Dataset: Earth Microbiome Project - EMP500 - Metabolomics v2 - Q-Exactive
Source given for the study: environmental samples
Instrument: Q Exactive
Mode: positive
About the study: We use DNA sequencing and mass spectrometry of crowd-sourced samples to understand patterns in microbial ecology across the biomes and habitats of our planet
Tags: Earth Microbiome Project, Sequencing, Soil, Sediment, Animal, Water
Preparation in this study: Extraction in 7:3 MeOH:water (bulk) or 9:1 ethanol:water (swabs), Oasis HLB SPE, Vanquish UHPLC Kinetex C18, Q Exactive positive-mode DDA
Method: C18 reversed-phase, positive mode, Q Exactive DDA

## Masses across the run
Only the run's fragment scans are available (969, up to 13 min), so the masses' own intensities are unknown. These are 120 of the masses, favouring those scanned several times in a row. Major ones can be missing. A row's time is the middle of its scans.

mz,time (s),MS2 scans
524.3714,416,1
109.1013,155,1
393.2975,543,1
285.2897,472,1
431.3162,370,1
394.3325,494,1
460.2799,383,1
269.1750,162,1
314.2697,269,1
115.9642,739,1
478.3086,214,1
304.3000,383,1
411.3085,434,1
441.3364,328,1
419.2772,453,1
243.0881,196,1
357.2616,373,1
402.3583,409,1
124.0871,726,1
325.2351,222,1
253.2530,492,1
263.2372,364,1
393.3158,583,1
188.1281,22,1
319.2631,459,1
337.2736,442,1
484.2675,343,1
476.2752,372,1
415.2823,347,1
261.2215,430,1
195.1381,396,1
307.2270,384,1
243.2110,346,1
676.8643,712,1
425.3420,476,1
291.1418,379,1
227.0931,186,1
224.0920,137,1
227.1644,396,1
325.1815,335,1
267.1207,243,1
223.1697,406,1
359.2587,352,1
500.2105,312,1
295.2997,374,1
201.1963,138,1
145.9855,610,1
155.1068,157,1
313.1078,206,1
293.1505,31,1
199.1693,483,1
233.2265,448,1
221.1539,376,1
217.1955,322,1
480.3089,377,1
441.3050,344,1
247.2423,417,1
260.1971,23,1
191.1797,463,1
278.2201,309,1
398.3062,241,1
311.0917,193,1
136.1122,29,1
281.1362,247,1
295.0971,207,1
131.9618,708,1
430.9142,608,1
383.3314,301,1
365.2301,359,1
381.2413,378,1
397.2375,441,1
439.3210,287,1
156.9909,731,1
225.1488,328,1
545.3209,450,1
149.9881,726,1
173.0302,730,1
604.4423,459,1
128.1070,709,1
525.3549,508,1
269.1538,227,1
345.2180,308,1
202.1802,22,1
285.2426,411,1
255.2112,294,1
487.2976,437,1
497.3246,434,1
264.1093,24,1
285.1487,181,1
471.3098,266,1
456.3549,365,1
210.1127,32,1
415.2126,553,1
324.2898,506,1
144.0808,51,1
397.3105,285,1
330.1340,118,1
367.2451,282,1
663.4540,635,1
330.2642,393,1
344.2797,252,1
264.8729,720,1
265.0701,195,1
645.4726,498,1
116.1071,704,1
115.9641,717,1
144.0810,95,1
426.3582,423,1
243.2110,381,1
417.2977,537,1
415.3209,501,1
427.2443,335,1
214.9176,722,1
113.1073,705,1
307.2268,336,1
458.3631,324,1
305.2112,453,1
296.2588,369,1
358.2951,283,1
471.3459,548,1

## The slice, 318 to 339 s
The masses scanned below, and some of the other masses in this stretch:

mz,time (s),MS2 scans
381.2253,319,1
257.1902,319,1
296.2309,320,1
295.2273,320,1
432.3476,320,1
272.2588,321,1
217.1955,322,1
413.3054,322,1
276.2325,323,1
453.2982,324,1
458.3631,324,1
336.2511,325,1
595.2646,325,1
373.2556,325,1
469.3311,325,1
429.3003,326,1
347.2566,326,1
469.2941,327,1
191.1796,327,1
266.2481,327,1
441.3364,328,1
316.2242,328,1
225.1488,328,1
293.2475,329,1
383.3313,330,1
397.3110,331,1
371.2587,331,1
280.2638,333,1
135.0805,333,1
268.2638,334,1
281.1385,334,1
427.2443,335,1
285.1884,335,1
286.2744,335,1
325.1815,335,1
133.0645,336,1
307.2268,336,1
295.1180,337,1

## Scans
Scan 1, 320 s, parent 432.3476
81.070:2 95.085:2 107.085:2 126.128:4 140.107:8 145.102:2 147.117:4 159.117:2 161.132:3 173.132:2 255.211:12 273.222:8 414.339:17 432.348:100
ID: Likely formula C27H45NO3 ([M+H]+, ion C27H46NO3+). Class: Steroids and steroid derivatives.
Peak formulas, by exact mass:
81.070 = C6H9+
95.085 = C7H11+
107.085 = C8H11+
126.128 = C8H16N+
140.107 = C8H14NO+
145.102 = C11H13+
147.117 = C11H15+
159.117 = C12H15+
161.132 = C12H17+
173.132 = C13H17+
255.211 = C19H27+
273.222 = C19H29O+
432.348 = precursor
Structure candidates for C27H45NO3 [M+H]+, most likely first:
CC1CNC2(OC3CC4C5CCC6CC(O)CCC6(C)C5CCC4(C)C3C2C)C(O)C1: 0.10
none of these: 0.90

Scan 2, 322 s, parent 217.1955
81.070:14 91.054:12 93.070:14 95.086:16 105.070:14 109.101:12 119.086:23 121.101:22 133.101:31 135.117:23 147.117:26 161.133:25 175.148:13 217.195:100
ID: The ion is C16H25+.
Peak formulas, by exact mass:
81.070 = C6H9+
91.054 = C7H7+
93.070 = C7H9+
95.086 = C7H11+
105.070 = C8H9+
109.101 = C8H13+
119.086 = C9H11+
133.101 = C10H13+
147.117 = C11H15+
161.133 = C12H17+
175.148 = C13H19+
217.195 = precursor

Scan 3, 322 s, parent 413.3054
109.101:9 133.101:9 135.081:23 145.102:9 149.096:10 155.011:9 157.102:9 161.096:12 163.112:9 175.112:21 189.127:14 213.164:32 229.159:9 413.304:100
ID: The ion is C27H41O3+.
Peak formulas, by exact mass:
109.101 = C8H13+
133.101 = C10H13+
135.081 = C9H11O+
145.102 = C11H13+
149.096 = C10H13O+
157.102 = C12H13+
161.096 = C11H13O+
163.112 = C11H15O+
175.112 = C12H15O+
189.127 = C13H17O+
213.164 = C16H21+
229.159 = C16H21O+
413.304 = precursor

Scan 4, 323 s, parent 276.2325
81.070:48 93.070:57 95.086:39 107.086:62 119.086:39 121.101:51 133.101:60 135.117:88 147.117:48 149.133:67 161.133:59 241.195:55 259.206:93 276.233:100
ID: The ion is C18H30NO+.
Peak formulas, by exact mass:
81.070 = C6H9+
93.070 = C7H9+
95.086 = C7H11+
107.086 = C8H11+
119.086 = C9H11+
133.101 = C10H13+
147.117 = C11H15+
149.133 = C11H17+
161.133 = C12H17+
241.195 = C18H25+
259.206 = C18H27O+
276.233 = precursor

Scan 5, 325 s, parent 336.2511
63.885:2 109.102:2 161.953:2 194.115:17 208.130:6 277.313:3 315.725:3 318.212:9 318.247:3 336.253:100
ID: Likely formula C18H35NO3 ([M+Na]+, ion C18H35NNaO3+).
Peak formulas, by exact mass:
109.102 = C8H13+
194.115 = C9H17NNaO2+
208.130 = C10H19NNaO2+
336.253 = precursor
Structure candidates for C18H35NO3 [M+Na]+, most likely first:
N-palmitoylglycine, CCCCCCCCCCCCCCCC(=O)NCC(=O)O: 0.29
none of these: 0.71

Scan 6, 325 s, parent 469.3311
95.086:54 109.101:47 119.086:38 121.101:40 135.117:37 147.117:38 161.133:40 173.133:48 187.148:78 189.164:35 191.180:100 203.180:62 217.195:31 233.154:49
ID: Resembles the [M+H-H2O]+ spectrum of 3-O-acetyl-11-hydroxy-beta-boswellic acid (CC(=O)OC1CCC2(C)C(CCC3(C)C2C(O)C=C2C4C(C)C(C)CCC4(C)CCC23C)C1(C)C(=O)O, m/z 497.3625); the precursor differs by -C2H4. 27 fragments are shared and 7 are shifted. That gives C30H45O4+. The link is tentative.
Peak formulas, by exact mass:
95.086 = C7H11+
109.101 = C8H13+
119.086 = C9H11+
147.117 = C11H15+
161.133 = C12H17+
173.133 = C13H17+
187.148 = C14H19+
189.164 = C14H21+
191.180 = C14H23+
203.180 = C15H23+
217.195 = C16H25+
233.154 = C15H21O2+

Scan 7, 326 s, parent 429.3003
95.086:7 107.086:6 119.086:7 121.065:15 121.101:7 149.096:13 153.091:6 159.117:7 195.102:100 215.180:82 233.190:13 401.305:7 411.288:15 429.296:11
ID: The ion is C27H41O4+.
Peak formulas, by exact mass:
95.086 = C7H11+
107.086 = C8H11+
119.086 = C9H11+
121.065 = C8H9O+
149.096 = C10H13O+
153.091 = C9H13O2+
159.117 = C12H15+
195.102 = C11H15O3+
215.180 = C16H23+
233.190 = C16H25O+
401.305 = C26H41O3+
429.296 = precursor

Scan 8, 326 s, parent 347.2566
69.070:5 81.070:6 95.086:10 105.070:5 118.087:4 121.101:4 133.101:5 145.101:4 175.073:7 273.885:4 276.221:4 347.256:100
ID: Tentative composition C20H36NaO3+. Another ion of the same compound would help confirm this.
Peak formulas, by exact mass:
69.070 = C5H9+
81.070 = C6H9+
95.086 = C7H11+
105.070 = C8H9+
133.101 = C10H13+
145.101 = C11H13+
175.073 = C9H12NaO2+
347.256 = precursor

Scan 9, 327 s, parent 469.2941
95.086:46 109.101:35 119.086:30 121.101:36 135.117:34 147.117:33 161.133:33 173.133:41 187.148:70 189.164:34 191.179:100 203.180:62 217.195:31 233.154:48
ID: Fragments with one fitting formula: 173.133 C13H17+, 161.133 C12H17+, 147.117 C11H15+, 119.086 C9H11+, 109.101 C8H13+, 95.086 C7H11+. Ranked ion formulas (unconfirmed): C29H41O5+ 0.30. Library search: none.

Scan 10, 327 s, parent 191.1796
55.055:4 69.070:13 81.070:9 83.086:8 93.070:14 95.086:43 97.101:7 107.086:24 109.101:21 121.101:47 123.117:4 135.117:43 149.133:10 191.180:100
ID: The ion is C14H23+.
Peak formulas, by exact mass:
55.055 = C4H7+
69.070 = C5H9+
81.070 = C6H9+
83.086 = C6H11+
93.070 = C7H9+
95.086 = C7H11+
97.101 = C7H13+
107.086 = C8H11+
109.101 = C8H13+
123.117 = C9H15+
149.133 = C11H17+
191.180 = precursor

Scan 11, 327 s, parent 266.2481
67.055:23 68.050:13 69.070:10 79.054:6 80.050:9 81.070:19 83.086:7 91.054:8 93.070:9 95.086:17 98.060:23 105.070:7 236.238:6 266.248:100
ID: The ion is C17H32NO+.
Peak formulas, by exact mass:
67.055 = C5H7+
68.050 = C4H6N+
69.070 = C5H9+
79.054 = C6H7+
80.050 = C5H6N+
81.070 = C6H9+
83.086 = C6H11+
91.054 = C7H7+
93.070 = C7H9+
95.086 = C7H11+
98.060 = C5H8NO+
105.070 = C8H9+
236.238 = C16H30N+
266.248 = precursor

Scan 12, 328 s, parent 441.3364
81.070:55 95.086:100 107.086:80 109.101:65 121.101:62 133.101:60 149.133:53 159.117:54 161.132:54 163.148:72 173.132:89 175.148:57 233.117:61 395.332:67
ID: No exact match. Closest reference: Platanic acid, CC(=O)C1CCC2(C(=O)O)CCC3(C)C(CCC4C5(C)CCC(O)C(C)(C)C5CCC43C)C12 ([M+H]+ 459.3469), shifted by -18.0106 (-H2O). (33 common, 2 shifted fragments) That gives C29H45O3+. Probably water lost: an anhydro form, or an in-source dehydration ion of the same compound; the site is not known. The formula is firmer than the structure.
Peak formulas, by exact mass:
81.070 = C6H9+
95.086 = C7H11+
107.086 = C8H11+
109.101 = C8H13+
133.101 = C10H13+
149.133 = C11H17+
159.117 = C12H15+
161.132 = C12H17+
163.148 = C12H19+
173.132 = C13H17+
175.148 = C13H19+
395.332 = C28H43O+

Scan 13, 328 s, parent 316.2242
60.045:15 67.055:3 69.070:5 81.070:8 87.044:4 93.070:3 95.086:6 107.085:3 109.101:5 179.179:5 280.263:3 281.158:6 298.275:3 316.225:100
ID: Fragments with one fitting formula: 109.101 C8H13+, 107.085 C8H11+, 95.086 C7H11+, 93.070 C7H9+, 87.044 C4H7O2+, 81.070 C6H9+, 69.070 C5H9+, 67.055 C5H7+. Formula: undetermined. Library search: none.

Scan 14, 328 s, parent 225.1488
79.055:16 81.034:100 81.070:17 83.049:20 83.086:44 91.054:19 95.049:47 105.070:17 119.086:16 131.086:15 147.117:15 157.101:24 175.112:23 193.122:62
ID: Likely formula C13H20O3 ([M+H]+, ion C13H21O3+).
Peak formulas, by exact mass:
79.055 = C6H7+
81.034 = C5H5O+
81.070 = C6H9+
83.049 = C5H7O+
83.086 = C6H11+
91.054 = C7H7+
95.049 = C6H7O+
105.070 = C8H9+
119.086 = C9H11+
131.086 = C10H11+
147.117 = C11H15+
157.101 = C12H13+
175.112 = C12H15O+
193.122 = C12H17O2+
Structure candidates for C13H20O3 [M+H]+, most likely first:
methyl 8-(furan-2-yl)octanoate, COC(=O)CCCCCCCc1ccco1: 0.20
none of these: 0.80

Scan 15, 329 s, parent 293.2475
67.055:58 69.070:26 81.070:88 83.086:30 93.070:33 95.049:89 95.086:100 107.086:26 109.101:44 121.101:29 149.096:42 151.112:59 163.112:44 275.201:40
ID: The ion is C19H33O2+.
Peak formulas, by exact mass:
67.055 = C5H7+
69.070 = C5H9+
81.070 = C6H9+
83.086 = C6H11+
93.070 = C7H9+
95.049 = C6H7O+
95.086 = C7H11+
107.086 = C8H11+
109.101 = C8H13+
149.096 = C10H13O+
151.112 = C10H15O+
163.112 = C11H15O+

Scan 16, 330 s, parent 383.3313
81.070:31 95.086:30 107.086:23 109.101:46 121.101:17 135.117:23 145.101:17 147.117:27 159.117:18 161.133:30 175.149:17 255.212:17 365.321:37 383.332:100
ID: The ion is C27H43O+. Class: Steroids and steroid derivatives.
Peak formulas, by exact mass:
81.070 = C6H9+
95.086 = C7H11+
107.086 = C8H11+
109.101 = C8H13+
145.101 = C11H13+
147.117 = C11H15+
159.117 = C12H15+
161.133 = C12H17+
175.149 = C13H19+
365.321 = C27H41+
383.332 = precursor

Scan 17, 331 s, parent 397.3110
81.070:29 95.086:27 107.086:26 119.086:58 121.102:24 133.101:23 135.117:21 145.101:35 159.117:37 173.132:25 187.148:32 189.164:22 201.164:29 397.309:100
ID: The ion is C27H41O2+. Class: Steroids and steroid derivatives.
Peak formulas, by exact mass:
81.070 = C6H9+
95.086 = C7H11+
107.086 = C8H11+
119.086 = C9H11+
133.101 = C10H13+
145.101 = C11H13+
159.117 = C12H15+
173.132 = C13H17+
187.148 = C14H19+
189.164 = C14H21+
201.164 = C15H21+
397.309 = precursor

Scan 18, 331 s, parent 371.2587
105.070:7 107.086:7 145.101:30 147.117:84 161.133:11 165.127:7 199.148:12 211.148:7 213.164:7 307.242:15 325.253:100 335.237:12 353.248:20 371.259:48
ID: The ion is C24H35O3+. Class: Steroids and steroid derivatives.
Peak formulas, by exact mass:
105.070 = C8H9+
107.086 = C8H11+
145.101 = C11H13+
147.117 = C11H15+
161.133 = C12H17+
165.127 = C11H17O+
199.148 = C15H19+
211.148 = C16H19+
213.164 = C16H21+
307.242 = C23H31+
325.253 = C23H33O+
335.237 = C24H31O+
353.248 = C24H33O2+
371.259 = precursor

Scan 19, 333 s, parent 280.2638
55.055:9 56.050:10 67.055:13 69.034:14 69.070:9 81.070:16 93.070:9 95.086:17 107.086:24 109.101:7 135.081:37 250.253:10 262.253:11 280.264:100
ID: The ion is C18H34NO+.
Peak formulas, by exact mass:
55.055 = C4H7+
56.050 = C3H6N+
67.055 = C5H7+
69.034 = C4H5O+
69.070 = C5H9+
81.070 = C6H9+
93.070 = C7H9+
95.086 = C7H11+
107.086 = C8H11+
109.101 = C8H13+
135.081 = C9H11O+
250.253 = C17H32N+
262.253 = C18H32N+
280.264 = precursor

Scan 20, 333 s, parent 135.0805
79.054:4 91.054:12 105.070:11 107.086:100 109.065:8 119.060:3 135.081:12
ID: The ion is C9H11O+. Class: Benzene and substituted derivatives.
Peak formulas, by exact mass:
79.054 = C6H7+
91.054 = C7H7+
105.070 = C8H9+
107.086 = C8H11+
109.065 = C7H9O+
135.081 = precursor

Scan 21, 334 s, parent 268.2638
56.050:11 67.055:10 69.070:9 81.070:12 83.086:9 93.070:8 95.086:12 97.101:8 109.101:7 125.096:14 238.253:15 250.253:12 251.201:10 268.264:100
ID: The ion is C17H34NO+.
Peak formulas, by exact mass:
56.050 = C3H6N+
67.055 = C5H7+
69.070 = C5H9+
81.070 = C6H9+
83.086 = C6H11+
93.070 = C7H9+
95.086 = C7H11+
97.101 = C7H13+
109.101 = C8H13+
125.096 = C8H13O+
238.253 = C16H32N+
250.253 = C17H32N+
268.264 = precursor

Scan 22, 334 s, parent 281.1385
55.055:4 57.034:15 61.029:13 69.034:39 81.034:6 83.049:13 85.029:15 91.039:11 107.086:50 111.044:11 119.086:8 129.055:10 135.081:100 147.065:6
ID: The ion is C15H21O5+.
Peak formulas, by exact mass:
57.034 = C3H5O+
61.029 = C2H5O2+
69.034 = C4H5O+
81.034 = C5H5O+
83.049 = C5H7O+
85.029 = C4H5O2+
91.039 = C3H7O3+
107.086 = C8H11+
111.044 = C6H7O2+
119.086 = C9H11+
129.055 = C6H9O3+
135.081 = C9H11O+
147.065 = C6H11O4+
Structure candidates for C15H22O6 [M+H-H2O]+, most likely first:
Cc1ccc(C2OC(CO)C(O)C(C(O)CO)O2)cc1C: 0.27
Cc1ccc(C2OCC(O)C(C(O)C(O)CO)O2)cc1C: 0.09
Cc1ccc(C2OCC(O)C(C(O)C(O)CO)O2)c(C)c1: 0.07
none of these: 0.57

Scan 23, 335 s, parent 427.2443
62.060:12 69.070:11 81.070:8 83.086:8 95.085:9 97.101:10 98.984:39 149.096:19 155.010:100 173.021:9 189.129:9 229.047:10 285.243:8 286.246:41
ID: Fragments with one fitting formula: 149.096 C10H13O+, 97.101 C7H13+, 95.085 C7H11+, 83.086 C6H11+, 81.070 C6H9+, 69.070 C5H9+, 62.060 C2H8NO+. Formula: undetermined. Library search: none.

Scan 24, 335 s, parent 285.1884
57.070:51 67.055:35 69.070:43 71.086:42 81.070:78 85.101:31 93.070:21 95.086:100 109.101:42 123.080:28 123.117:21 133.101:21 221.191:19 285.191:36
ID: Fragments with one fitting formula: 123.117 C9H15+, 123.080 C8H11O+, 109.101 C8H13+, 95.086 C7H11+, 93.070 C7H9+, 85.101 C6H13+, 81.070 C6H9+, 71.086 C5H11+, 69.070 C5H9+, 67.055 C5H7+. Formula: undetermined. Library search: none.

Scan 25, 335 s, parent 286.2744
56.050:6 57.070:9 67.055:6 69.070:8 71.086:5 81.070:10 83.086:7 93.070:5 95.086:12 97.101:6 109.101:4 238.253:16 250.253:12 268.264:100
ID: Likely formula C17H35NO2 ([M+H]+, ion C17H36NO2+). Class: Organooxygen compounds.
Peak formulas, by exact mass:
56.050 = C3H6N+
57.070 = C4H9+
67.055 = C5H7+
69.070 = C5H9+
71.086 = C5H11+
81.070 = C6H9+
83.086 = C6H11+
93.070 = C7H9+
95.086 = C7H11+
97.101 = C7H13+
238.253 = C16H32N+
250.253 = C17H32N+
268.264 = C17H34NO+

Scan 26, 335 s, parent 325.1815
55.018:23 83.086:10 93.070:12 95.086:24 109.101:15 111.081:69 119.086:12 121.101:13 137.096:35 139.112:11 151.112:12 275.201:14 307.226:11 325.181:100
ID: Fragments with one fitting formula: 151.112 C10H15O+, 139.112 C9H15O+, 137.096 C9H13O+, 119.086 C9H11+, 111.081 C7H11O+, 109.101 C8H13+, 95.086 C7H11+, 93.070 C7H9+, 83.086 C6H11+. Formula: undetermined. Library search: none.

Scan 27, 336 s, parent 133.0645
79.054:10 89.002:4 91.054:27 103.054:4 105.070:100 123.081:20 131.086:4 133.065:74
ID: The ion is C9H9O+. Class: Benzene and substituted derivatives.
Peak formulas, by exact mass:
79.054 = C6H7+
91.054 = C7H7+
103.054 = C8H7+
105.070 = C8H9+
133.065 = precursor

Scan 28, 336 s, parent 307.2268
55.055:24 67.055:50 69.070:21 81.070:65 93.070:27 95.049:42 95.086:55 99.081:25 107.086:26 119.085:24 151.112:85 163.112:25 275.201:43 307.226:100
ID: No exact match. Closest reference: FA 18:3;O2 ([M+H-H2O]+ 293.2111), shifted by +14.0157 (+CH2). (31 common, 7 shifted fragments) That gives C19H31O3+. Reads as one more CH2 (methylated form or homolog). The formula is firmer than the structure.
Peak formulas, by exact mass:
55.055 = C4H7+
67.055 = C5H7+
69.070 = C5H9+
81.070 = C6H9+
93.070 = C7H9+
95.049 = C6H7O+
95.086 = C7H11+
99.081 = C6H11O+
107.086 = C8H11+
119.085 = C9H11+
151.112 = C10H15O+
163.112 = C11H15O+
275.201 = C18H27O2+
307.226 = precursor

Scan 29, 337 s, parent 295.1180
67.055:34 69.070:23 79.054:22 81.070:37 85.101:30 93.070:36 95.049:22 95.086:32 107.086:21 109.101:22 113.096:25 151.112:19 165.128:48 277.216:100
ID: The ion is C15H19O6+.
Peak formulas, by exact mass:
67.055 = C5H7+
69.070 = C5H9+
79.054 = C6H7+
81.070 = C6H9+
85.101 = C6H13+
93.070 = C7H9+
95.049 = C6H7O+
95.086 = C7H11+
107.086 = C8H11+
109.101 = C8H13+
113.096 = C7H13O+
151.112 = C10H15O+
165.128 = C11H17O+

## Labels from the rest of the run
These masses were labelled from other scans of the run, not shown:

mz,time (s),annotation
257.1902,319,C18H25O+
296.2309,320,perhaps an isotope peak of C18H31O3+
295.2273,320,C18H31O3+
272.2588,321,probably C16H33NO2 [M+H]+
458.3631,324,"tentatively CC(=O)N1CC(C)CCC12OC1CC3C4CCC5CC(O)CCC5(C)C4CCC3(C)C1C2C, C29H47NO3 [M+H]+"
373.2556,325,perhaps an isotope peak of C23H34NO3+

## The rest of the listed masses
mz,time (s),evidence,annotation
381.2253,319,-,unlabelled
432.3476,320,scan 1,probably C27H45NO3 [M+H]+
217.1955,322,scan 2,C16H25+
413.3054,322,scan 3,C27H41O3+
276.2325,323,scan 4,C18H30NO+
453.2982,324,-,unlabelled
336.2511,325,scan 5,probably C18H35NO3 [M+Na]+
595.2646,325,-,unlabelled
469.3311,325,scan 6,C30H45O4+
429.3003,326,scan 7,C27H41O4+
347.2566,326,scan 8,tentatively C20H36NaO3+
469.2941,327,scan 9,unlabelled
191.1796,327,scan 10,C14H23+
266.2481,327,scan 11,C17H32NO+
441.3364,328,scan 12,C29H45O3+
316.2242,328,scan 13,unlabelled
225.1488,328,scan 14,probably C13H20O3 [M+H]+
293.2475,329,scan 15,C19H33O2+
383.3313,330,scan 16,C27H43O+
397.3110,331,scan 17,C27H41O2+
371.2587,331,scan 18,C24H35O3+
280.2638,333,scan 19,C18H34NO+
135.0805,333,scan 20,C9H11O+
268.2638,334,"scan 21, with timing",probably [M+H-H2O]+ of the molecule that gives 286.2744 (C17H35NO2)
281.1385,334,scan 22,C15H21O5+
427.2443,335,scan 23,unlabelled
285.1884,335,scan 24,unlabelled
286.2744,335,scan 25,probably C17H35NO2 [M+H]+
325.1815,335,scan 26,unlabelled
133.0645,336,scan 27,C9H9O+
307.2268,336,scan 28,C19H31O3+
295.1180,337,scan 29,C15H19O6+

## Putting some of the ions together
- At 335 s, 2 masses probably come from one molecule, C17H35NO2: 286.2744 [M+H]+ and 268.2638 [M+H-H2O]+.